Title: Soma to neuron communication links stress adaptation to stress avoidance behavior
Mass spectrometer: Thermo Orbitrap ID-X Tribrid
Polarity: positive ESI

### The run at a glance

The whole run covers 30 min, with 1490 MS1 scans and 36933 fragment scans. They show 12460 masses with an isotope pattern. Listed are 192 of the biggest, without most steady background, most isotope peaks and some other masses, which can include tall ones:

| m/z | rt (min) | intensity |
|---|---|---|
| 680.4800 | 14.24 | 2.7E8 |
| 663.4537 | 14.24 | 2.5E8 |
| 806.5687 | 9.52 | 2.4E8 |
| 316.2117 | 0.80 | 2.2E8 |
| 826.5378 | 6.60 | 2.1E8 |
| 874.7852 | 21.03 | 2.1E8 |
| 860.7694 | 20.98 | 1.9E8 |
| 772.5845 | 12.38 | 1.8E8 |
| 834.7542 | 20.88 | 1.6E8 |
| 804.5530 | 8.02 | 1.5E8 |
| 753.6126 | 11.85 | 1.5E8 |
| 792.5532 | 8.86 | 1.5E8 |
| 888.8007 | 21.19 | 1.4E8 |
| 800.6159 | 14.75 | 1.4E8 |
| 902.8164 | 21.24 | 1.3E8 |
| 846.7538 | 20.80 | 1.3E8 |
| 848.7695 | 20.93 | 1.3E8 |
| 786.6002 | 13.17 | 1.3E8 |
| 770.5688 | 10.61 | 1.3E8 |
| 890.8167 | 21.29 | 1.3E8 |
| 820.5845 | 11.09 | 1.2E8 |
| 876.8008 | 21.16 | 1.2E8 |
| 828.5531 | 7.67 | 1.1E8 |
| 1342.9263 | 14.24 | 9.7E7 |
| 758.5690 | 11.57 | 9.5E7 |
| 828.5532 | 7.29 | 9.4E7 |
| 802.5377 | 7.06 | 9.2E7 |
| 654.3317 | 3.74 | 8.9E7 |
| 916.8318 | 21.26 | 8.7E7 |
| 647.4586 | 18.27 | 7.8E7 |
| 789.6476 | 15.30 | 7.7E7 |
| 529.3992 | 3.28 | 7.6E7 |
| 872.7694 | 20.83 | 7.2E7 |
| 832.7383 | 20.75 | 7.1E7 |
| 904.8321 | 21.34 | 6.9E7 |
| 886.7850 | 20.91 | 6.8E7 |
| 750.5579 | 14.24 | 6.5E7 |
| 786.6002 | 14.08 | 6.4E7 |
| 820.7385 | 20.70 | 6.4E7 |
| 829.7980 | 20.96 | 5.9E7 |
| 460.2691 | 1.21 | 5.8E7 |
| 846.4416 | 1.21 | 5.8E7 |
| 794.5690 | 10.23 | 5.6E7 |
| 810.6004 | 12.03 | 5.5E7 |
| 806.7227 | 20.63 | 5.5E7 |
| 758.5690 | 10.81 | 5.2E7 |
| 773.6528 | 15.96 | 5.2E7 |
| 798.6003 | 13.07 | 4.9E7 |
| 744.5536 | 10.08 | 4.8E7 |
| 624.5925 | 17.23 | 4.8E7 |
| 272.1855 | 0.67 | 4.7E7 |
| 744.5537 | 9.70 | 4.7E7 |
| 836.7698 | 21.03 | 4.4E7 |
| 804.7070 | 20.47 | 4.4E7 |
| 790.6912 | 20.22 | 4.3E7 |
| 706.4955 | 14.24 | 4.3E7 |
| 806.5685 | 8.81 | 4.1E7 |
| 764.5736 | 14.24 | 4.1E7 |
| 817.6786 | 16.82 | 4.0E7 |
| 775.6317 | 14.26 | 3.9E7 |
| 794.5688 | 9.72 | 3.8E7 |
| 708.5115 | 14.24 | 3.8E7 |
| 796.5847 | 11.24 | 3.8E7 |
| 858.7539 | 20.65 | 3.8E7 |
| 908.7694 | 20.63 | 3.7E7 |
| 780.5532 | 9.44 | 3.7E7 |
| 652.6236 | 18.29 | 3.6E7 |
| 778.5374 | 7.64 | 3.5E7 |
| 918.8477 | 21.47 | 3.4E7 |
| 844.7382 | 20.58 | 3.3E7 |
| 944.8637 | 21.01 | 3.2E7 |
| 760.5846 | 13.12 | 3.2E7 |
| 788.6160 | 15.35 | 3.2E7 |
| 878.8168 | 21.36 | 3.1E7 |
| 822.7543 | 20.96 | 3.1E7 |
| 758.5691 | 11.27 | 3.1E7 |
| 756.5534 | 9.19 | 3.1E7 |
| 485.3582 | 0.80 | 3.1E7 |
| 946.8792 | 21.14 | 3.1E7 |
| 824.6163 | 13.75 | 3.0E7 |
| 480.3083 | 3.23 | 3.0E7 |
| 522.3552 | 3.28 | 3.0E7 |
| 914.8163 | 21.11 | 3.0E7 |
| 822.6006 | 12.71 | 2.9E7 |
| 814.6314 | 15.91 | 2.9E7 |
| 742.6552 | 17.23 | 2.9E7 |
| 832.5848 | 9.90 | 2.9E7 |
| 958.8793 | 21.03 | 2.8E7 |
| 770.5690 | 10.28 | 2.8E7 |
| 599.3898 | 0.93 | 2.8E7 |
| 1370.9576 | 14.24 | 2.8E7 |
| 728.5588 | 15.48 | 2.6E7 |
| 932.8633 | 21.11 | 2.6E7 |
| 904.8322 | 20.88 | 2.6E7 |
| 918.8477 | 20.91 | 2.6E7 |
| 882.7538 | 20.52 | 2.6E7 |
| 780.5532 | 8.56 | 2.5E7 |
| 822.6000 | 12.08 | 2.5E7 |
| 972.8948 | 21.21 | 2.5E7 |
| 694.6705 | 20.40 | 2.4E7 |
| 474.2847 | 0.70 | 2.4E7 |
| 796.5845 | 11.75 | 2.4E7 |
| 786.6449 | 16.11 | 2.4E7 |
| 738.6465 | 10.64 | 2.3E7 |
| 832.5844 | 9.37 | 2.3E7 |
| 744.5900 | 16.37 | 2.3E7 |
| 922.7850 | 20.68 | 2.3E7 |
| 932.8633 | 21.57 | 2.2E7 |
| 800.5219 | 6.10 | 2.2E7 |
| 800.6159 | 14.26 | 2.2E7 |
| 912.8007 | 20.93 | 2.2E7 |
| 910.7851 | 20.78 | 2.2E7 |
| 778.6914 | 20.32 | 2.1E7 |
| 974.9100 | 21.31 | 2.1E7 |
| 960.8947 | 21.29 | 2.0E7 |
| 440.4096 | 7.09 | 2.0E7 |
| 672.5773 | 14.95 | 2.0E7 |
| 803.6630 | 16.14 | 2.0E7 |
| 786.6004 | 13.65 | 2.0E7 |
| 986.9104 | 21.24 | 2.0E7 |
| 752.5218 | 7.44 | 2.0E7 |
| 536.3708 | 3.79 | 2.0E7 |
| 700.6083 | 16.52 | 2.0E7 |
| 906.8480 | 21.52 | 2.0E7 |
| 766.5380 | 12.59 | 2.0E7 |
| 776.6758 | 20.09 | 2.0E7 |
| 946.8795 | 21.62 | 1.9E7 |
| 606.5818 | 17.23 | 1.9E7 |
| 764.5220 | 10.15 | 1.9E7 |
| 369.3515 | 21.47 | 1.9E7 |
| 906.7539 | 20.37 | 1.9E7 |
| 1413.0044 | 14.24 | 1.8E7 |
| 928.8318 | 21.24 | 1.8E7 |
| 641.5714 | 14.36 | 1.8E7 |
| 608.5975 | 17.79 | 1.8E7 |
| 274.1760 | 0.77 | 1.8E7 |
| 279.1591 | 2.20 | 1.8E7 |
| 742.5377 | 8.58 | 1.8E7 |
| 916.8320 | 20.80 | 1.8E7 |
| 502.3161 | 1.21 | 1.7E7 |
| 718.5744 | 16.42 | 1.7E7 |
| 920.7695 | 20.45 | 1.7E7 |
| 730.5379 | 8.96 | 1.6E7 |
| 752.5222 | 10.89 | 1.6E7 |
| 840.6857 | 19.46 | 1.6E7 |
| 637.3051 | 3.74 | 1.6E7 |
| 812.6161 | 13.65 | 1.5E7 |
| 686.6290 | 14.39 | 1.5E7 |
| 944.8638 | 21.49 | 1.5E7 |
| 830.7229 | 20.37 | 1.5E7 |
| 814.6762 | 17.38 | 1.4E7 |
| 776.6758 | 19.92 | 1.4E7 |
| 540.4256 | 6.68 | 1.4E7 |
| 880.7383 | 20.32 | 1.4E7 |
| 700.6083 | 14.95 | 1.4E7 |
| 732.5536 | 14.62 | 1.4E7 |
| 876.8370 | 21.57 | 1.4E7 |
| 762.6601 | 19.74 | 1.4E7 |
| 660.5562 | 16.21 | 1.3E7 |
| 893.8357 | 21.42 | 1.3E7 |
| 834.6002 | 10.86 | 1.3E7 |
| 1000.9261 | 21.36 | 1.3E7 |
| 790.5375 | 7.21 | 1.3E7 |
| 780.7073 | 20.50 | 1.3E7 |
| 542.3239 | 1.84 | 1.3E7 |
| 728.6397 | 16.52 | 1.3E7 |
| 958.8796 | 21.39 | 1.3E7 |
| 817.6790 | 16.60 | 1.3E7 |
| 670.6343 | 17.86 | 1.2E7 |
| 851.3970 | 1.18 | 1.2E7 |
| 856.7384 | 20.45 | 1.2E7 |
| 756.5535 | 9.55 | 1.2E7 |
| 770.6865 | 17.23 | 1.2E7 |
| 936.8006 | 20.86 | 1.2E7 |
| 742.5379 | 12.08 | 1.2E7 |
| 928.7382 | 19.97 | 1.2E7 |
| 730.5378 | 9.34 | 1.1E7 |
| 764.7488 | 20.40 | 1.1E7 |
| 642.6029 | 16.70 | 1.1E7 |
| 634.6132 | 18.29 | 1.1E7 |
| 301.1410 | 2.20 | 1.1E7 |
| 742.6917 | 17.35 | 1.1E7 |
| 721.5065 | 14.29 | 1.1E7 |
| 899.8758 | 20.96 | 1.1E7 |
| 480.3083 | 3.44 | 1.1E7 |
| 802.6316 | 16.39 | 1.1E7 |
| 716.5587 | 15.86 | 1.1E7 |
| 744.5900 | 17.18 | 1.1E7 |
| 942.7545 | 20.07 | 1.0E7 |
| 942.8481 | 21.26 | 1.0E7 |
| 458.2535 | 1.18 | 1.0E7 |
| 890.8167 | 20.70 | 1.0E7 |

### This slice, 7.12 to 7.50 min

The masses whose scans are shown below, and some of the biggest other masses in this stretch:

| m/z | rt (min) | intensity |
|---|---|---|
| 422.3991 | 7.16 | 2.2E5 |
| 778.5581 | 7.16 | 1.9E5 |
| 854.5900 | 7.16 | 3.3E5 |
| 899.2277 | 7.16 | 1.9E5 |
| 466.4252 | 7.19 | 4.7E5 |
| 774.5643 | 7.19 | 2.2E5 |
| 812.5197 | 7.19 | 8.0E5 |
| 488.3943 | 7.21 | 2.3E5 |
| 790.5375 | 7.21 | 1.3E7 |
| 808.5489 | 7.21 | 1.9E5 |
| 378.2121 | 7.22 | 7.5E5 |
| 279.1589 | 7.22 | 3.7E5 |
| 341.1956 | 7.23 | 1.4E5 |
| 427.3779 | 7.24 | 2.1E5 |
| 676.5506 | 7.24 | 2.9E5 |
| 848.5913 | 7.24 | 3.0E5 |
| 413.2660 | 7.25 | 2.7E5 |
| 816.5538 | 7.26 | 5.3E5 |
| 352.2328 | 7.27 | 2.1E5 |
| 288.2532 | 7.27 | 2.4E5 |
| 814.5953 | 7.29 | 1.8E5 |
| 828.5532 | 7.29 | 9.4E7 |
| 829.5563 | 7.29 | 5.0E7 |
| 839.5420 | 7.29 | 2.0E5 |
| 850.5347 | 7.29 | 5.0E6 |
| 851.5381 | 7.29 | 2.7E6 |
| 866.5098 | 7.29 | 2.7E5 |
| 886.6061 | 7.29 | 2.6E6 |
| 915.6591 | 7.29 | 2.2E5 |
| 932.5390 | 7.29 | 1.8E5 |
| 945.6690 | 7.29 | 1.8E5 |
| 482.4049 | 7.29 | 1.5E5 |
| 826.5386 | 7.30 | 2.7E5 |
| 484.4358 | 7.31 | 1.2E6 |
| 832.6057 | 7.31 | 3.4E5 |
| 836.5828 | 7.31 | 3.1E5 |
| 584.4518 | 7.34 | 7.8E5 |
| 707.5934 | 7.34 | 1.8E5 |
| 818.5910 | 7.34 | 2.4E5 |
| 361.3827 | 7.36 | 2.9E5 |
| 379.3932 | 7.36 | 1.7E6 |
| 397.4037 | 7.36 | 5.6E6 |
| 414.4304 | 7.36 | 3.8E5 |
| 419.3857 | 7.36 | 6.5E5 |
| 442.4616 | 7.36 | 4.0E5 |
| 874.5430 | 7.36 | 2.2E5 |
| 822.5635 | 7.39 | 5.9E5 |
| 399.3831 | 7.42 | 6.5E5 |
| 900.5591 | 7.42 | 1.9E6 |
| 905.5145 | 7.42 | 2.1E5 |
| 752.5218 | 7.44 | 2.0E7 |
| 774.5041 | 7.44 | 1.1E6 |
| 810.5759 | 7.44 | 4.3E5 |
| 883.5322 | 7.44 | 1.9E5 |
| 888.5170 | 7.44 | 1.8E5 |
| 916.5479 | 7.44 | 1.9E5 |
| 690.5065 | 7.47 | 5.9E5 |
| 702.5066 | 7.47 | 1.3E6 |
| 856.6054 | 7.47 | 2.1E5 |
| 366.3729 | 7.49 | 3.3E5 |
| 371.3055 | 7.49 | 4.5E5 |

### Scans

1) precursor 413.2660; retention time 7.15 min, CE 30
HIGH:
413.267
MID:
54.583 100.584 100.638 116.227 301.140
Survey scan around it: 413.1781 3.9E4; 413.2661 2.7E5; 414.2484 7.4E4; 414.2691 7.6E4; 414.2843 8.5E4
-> Tentative composition C24H38NaO4+. A better scan would help confirm this.

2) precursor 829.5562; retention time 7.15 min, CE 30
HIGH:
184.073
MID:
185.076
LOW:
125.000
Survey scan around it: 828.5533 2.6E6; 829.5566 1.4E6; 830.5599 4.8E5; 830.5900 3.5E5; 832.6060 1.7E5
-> Lipid PC 40:9 (C48H78NO8P, [M+H]+); chains and positions are not fixed. The selected precursor is its M+1 isotope peak.

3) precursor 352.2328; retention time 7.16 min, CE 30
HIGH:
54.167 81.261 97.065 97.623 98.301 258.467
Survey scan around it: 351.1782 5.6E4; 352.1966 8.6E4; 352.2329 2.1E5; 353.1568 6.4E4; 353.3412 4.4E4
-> The ion is C16H34NO7+. This ion alone may not settle the call. Some main peaks are unassigned, so the spectrum may be mixed.

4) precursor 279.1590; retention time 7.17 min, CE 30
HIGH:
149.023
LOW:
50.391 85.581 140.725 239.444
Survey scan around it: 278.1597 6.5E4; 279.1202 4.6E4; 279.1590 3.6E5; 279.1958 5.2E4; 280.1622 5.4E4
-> Likely formula C16H22O4 ([M+H]+, ion C16H23O4+). Likely class: Benzene and substituted derivatives. A better scan would help confirm this.
Chance of each structure for C16H22O4 [M+H]+:
Dibutyl phthalate, CCCCOC(=O)c1ccccc1C(=O)OCCCC 0.29
Diisobutyl phthalate, CC(C)COC(=O)c1ccccc1C(=O)OCC(C)C 0.14
Octyl hydrogen phthalate, CCCCCCCCOC(=O)c1ccccc1C(=O)O 0.03
none of these 0.54
Annotated peaks:
149.023 C8H5O3+ (loss of C8H18O)

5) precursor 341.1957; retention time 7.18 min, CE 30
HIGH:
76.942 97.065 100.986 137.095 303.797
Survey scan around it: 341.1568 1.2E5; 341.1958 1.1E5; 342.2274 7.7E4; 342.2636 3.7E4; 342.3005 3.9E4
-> Tentative composition C18H29O6+. The spectrum may be mixed.
Chance of each structure for C18H28O6 [M+H]+:
CCC(=O)OC1OC2OC3(C)CCC4C(C)CCC(C1C)C24OO3 0.09
CC1CCC2C(C)C(CCC(=O)O)OC3OC4(C)CCC1C32OO4 0.04
none of these 0.87
Annotated peaks:
97.065 C6H9O+
100.986 C3HO4+
137.095 C9H13O+

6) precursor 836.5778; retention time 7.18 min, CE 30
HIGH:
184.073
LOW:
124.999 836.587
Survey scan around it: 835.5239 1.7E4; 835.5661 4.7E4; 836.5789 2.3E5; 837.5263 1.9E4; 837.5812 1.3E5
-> Tentative composition C47H83NO9P+.
Annotated peaks:
184.073 C5H15NO4P+
836.587 C47H83NO9P+ precursor

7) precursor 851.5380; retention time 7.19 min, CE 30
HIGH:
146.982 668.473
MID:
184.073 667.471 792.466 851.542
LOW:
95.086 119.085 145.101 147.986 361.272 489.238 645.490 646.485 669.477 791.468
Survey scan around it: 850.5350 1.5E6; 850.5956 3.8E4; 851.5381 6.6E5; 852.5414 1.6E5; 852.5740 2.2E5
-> Likely the lipid PC 40:9 (C48H78NO8P, [M+Na]+). The selected precursor is its M+1 isotope peak.

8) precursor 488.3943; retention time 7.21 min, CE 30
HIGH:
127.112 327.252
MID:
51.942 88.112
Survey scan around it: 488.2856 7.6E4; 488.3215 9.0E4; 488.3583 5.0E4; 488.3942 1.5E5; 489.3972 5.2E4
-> The ion is C27H54NO6+. Likely class: Glycerolipids.
Annotated peaks:
127.112 C8H15O+
327.252 C19H35O4+ (loss of C8H19NO2)

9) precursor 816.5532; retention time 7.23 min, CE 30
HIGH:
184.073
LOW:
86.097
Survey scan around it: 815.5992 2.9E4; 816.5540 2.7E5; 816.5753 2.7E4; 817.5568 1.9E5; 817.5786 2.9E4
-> The ion is C47H79NO8P+. Likely class: Glycerophospholipids.
Annotated peaks:
184.073 C5H15NO4P+

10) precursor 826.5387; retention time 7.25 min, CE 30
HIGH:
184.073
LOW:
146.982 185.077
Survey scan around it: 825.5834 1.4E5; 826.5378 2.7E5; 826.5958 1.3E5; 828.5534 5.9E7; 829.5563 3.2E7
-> Lipid PC 40:10 (C48H76NO8P, [M+H]+); chains and positions are not fixed.
Annotated peaks:
184.073 C5H15NO4P+

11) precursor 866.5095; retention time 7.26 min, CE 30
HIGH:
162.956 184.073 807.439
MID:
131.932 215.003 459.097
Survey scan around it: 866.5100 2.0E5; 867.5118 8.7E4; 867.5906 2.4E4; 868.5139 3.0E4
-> Lipid PC 40:9 (C48H78NO8P, [M+K]+); chains and positions are not fixed. This ion alone may not settle the call.
Annotated peaks:
162.956 C2H5KO4P+

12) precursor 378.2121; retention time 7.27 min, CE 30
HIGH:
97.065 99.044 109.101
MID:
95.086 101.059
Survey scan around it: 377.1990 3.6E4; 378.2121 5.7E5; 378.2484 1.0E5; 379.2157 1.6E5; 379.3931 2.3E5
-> Tentative composition C17H32NO8+.
Annotated peaks:
95.086 C7H11+
97.065 C6H9O+
99.044 C5H7O2+
101.059 C5H9O2+
109.101 C8H13+

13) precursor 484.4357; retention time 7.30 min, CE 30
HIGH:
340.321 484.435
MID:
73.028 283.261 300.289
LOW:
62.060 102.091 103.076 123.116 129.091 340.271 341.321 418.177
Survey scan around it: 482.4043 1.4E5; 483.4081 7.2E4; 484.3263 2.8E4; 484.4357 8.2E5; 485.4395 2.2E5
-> The ion is C29H58NO4+. Likely class: Fatty Acyls.
Annotated peaks:
73.028 C3H5O2+
102.091 C5H12NO+
123.116 C9H15+
129.091 C7H13O2+
300.289 C18H38NO2+ (loss of C11H20O2)
340.321 C21H42NO2+ (loss of C8H16O2)
484.435 C29H58NO4+ precursor

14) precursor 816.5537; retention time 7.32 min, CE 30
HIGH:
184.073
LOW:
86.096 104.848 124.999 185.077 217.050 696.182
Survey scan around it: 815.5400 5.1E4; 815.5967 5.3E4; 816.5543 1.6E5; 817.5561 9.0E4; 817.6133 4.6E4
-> The ion is C47H79NO8P+. Likely class: Glycerophospholipids.
Annotated peaks:
86.096 C5H12N+
184.073 C5H15NO4P+

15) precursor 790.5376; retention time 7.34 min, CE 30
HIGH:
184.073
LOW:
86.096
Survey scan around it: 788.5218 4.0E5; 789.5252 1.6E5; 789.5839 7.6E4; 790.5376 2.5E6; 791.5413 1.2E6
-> The ion is C45H77NO8P+. Likely class: Glycerophospholipids.
Annotated peaks:
184.073 C5H15NO4P+

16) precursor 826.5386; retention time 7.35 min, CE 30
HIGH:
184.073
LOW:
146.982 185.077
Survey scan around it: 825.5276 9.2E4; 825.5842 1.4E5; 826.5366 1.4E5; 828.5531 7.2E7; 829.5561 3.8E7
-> Lipid PC 40:10 (C48H76NO8P, [M+H]+); chains and positions are not fixed.
Annotated peaks:
184.073 C5H15NO4P+

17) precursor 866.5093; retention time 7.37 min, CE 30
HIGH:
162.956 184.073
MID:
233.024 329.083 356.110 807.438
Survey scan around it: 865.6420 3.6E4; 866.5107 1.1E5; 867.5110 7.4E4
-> Lipid PC 40:9 (C48H78NO8P, [M+K]+); chains and positions are not fixed. This ion alone may not settle the call.
Annotated peaks:
162.956 C2H5KO4P+

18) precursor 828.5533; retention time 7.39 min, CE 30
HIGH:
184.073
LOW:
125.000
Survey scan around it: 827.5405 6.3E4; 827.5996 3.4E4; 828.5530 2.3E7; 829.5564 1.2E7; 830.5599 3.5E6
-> Comes out with scan 11, and the two masses fit one molecule, C48H78NO8P, as [M+K]+ there and [M+H]+ here. The ion is then C48H79NO8P+.
Annotated peaks:
184.073 C5H15NO4P+

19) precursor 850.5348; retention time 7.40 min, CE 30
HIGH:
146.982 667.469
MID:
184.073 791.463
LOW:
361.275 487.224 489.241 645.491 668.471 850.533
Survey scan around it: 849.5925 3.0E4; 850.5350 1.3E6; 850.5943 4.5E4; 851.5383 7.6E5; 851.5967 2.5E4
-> Comes out with scan 11, and the two masses fit one molecule, C48H78NO8P, as [M+K]+ there and [M+Na]+ here. That would make the ion C48H78NNaO8P+.
Annotated peaks:
146.982 C2H5NaO4P+
791.463 C45H69NaO8P+ (loss of C3H9N)
850.533 C48H78NNaO8P+ precursor

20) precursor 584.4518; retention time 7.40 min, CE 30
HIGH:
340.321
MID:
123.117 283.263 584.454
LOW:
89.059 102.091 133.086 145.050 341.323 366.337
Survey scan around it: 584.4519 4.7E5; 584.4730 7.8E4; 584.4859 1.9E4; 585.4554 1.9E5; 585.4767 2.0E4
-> The ion is C33H62NO7+. Likely class: Fatty Acyls.
Annotated peaks:
102.091 C5H12NO+
123.117 C9H15+
145.050 C6H9O4+
283.263 C18H35O2+
340.321 C21H42NO2+
366.337 C23H44NO2+
584.454 C33H62NO7+ precursor

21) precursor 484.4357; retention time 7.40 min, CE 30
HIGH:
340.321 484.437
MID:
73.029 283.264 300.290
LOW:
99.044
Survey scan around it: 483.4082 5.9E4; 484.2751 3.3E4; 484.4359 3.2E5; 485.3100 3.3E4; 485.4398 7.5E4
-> The ion is C29H58NO4+. Likely class: Fatty Acyls.
Annotated peaks:
73.029 C3H5O2+
99.044 C5H7O2+
340.321 C21H42NO2+ (loss of C8H16O2)
484.437 C29H58NO4+ precursor

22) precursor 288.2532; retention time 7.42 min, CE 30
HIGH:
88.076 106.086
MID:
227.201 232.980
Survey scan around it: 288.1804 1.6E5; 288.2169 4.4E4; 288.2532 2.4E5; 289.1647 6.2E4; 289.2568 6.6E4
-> [M+H]+ of C16H33NO3: Lauryl diethanolamide, CCCCCCCCCCCC(=O)N(CCO)CCO, or an isomer much like it. Likely class: Fatty Acyls.
Chance of each structure for C16H33NO3 [M+H]+:
Lauryl diethanolamide, CCCCCCCCCCCC(=O)N(CCO)CCO 0.16
none of these 0.84
Annotated peaks:
88.076 C4H10NO+
106.086 C4H12NO2+ (loss of C12H22O)
227.201 C14H27O2+ (loss of C2H7NO)

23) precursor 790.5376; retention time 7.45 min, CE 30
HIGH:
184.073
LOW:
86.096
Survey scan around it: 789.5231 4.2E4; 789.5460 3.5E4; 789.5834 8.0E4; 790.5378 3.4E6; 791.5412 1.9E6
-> Tentative composition C45H77NO8P+.
Annotated peaks:
184.073 C5H15NO4P+

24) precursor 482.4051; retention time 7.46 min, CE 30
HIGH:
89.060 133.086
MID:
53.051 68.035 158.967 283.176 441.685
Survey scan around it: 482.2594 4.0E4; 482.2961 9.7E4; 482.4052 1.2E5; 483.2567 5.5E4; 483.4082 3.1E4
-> Likely formula C25H52O7 ([M+NH4]+, ion C25H56NO7+). Likely class: Organooxygen compounds.

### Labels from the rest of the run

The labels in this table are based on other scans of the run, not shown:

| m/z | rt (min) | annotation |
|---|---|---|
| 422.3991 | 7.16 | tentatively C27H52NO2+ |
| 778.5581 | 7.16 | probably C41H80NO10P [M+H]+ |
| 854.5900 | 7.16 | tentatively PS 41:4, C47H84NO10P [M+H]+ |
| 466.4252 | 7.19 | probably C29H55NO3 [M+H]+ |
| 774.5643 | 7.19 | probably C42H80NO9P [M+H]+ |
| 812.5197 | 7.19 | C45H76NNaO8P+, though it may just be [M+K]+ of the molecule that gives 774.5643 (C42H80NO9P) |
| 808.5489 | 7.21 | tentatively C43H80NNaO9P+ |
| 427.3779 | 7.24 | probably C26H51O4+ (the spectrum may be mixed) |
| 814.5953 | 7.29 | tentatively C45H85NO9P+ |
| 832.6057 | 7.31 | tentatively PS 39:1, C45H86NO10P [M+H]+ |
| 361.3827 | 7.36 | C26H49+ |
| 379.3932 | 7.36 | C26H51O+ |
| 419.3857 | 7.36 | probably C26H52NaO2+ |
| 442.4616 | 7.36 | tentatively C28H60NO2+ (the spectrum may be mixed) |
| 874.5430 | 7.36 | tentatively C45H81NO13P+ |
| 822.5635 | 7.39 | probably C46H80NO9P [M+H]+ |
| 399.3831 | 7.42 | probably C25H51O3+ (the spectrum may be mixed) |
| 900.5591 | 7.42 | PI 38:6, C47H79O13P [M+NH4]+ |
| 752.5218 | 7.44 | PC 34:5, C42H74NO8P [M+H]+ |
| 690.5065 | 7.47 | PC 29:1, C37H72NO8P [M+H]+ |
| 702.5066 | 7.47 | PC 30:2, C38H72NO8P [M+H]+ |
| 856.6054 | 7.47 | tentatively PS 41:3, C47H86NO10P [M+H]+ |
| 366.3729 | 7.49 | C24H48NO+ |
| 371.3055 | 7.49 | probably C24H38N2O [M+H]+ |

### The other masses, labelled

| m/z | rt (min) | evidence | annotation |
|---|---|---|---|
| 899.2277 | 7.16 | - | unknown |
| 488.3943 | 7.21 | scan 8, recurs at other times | C27H54NO6+ (perhaps background, or a peak's tail) |
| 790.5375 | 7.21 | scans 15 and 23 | C45H77NO8P+ |
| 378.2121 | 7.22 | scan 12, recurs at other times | tentatively C17H32NO8+ (perhaps background, or a peak's tail) |
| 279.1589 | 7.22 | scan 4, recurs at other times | probably C16H22O4 [M+H]+ (perhaps background, or a peak's tail) |
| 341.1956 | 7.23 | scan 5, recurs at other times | tentatively C18H29O6+ (the spectrum may be mixed) (perhaps background, or a peak's tail) |
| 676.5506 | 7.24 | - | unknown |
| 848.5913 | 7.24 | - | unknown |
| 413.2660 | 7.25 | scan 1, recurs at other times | tentatively C24H38NaO4+ (perhaps background, or a peak's tail) |
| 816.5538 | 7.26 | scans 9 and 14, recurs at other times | C47H79NO8P+ (perhaps background, or a peak's tail) |
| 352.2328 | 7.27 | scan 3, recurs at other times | probably C16H34NO7+ (the spectrum may be mixed) (perhaps background, or a peak's tail) |
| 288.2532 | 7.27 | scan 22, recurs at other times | Lauryl diethanolamide or an isomer, C16H33NO3 [M+H]+, usually a lab contaminant (perhaps background, or a peak's tail) |
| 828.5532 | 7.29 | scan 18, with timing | probably [M+H]+ of the molecule that gives 866.5098 (likely PC 40:9) |
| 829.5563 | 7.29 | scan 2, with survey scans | probably an isotope peak of 828.5532 |
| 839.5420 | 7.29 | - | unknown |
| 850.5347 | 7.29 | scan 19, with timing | probably [M+Na]+ of the molecule that gives 866.5098 (likely PC 40:9) |
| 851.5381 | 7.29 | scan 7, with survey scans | probably an isotope peak of 850.5347 |
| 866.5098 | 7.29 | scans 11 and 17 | likely PC 40:9, C48H78NO8P [M+K]+ |
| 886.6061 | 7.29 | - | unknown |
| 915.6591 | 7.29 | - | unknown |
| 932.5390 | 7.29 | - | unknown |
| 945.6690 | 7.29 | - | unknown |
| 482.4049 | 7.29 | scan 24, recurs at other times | probably C25H52O7 [M+NH4]+ (perhaps background, or a peak's tail) |
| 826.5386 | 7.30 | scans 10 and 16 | PC 40:10, C48H76NO8P [M+H]+ |
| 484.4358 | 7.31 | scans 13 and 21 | C29H58NO4+ |
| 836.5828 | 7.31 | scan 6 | tentatively C47H83NO9P+ |
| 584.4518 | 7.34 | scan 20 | C33H62NO7+ |
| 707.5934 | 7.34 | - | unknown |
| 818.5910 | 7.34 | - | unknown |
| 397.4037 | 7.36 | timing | probably [M+H]+ of the molecule that gives 419.3857 (C26H52O2) |
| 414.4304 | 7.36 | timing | probably [M+NH4]+ of the molecule that gives 419.3857 (C26H52O2) |
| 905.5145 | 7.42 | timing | probably [M+Na]+ of the molecule that gives 900.5591 (PI 38:6) |
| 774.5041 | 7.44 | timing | probably [M+Na]+ of the molecule that gives 752.5218 (PC 34:5) |
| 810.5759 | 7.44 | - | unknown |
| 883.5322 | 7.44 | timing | probably [M+H]+ of the molecule that gives 900.5591 (PI 38:6) |
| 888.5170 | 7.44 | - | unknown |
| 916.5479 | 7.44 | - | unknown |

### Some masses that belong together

- At 7.29 min, 3 masses probably come from one molecule, likely PC 40:9 (C48H78NO8P): 866.5098 [M+K]+, 828.5532 [M+H]+ and 850.5347 [M+Na]+.
- At 7.36 min, 3 masses probably come from one molecule, C26H52O2: 419.3857 [M+Na]+, 397.4037 [M+H]+ and 414.4304 [M+NH4]+.
- At 7.42 min, 3 masses probably come from one molecule, PI 38:6 (C47H79O13P): 900.5591 [M+NH4]+, 883.5322 [M+H]+ and 905.5145 [M+Na]+.
- At 7.44 min, 2 masses probably come from one molecule, PC 34:5 (C42H74NO8P): 752.5218 [M+H]+ and 774.5041 [M+Na]+.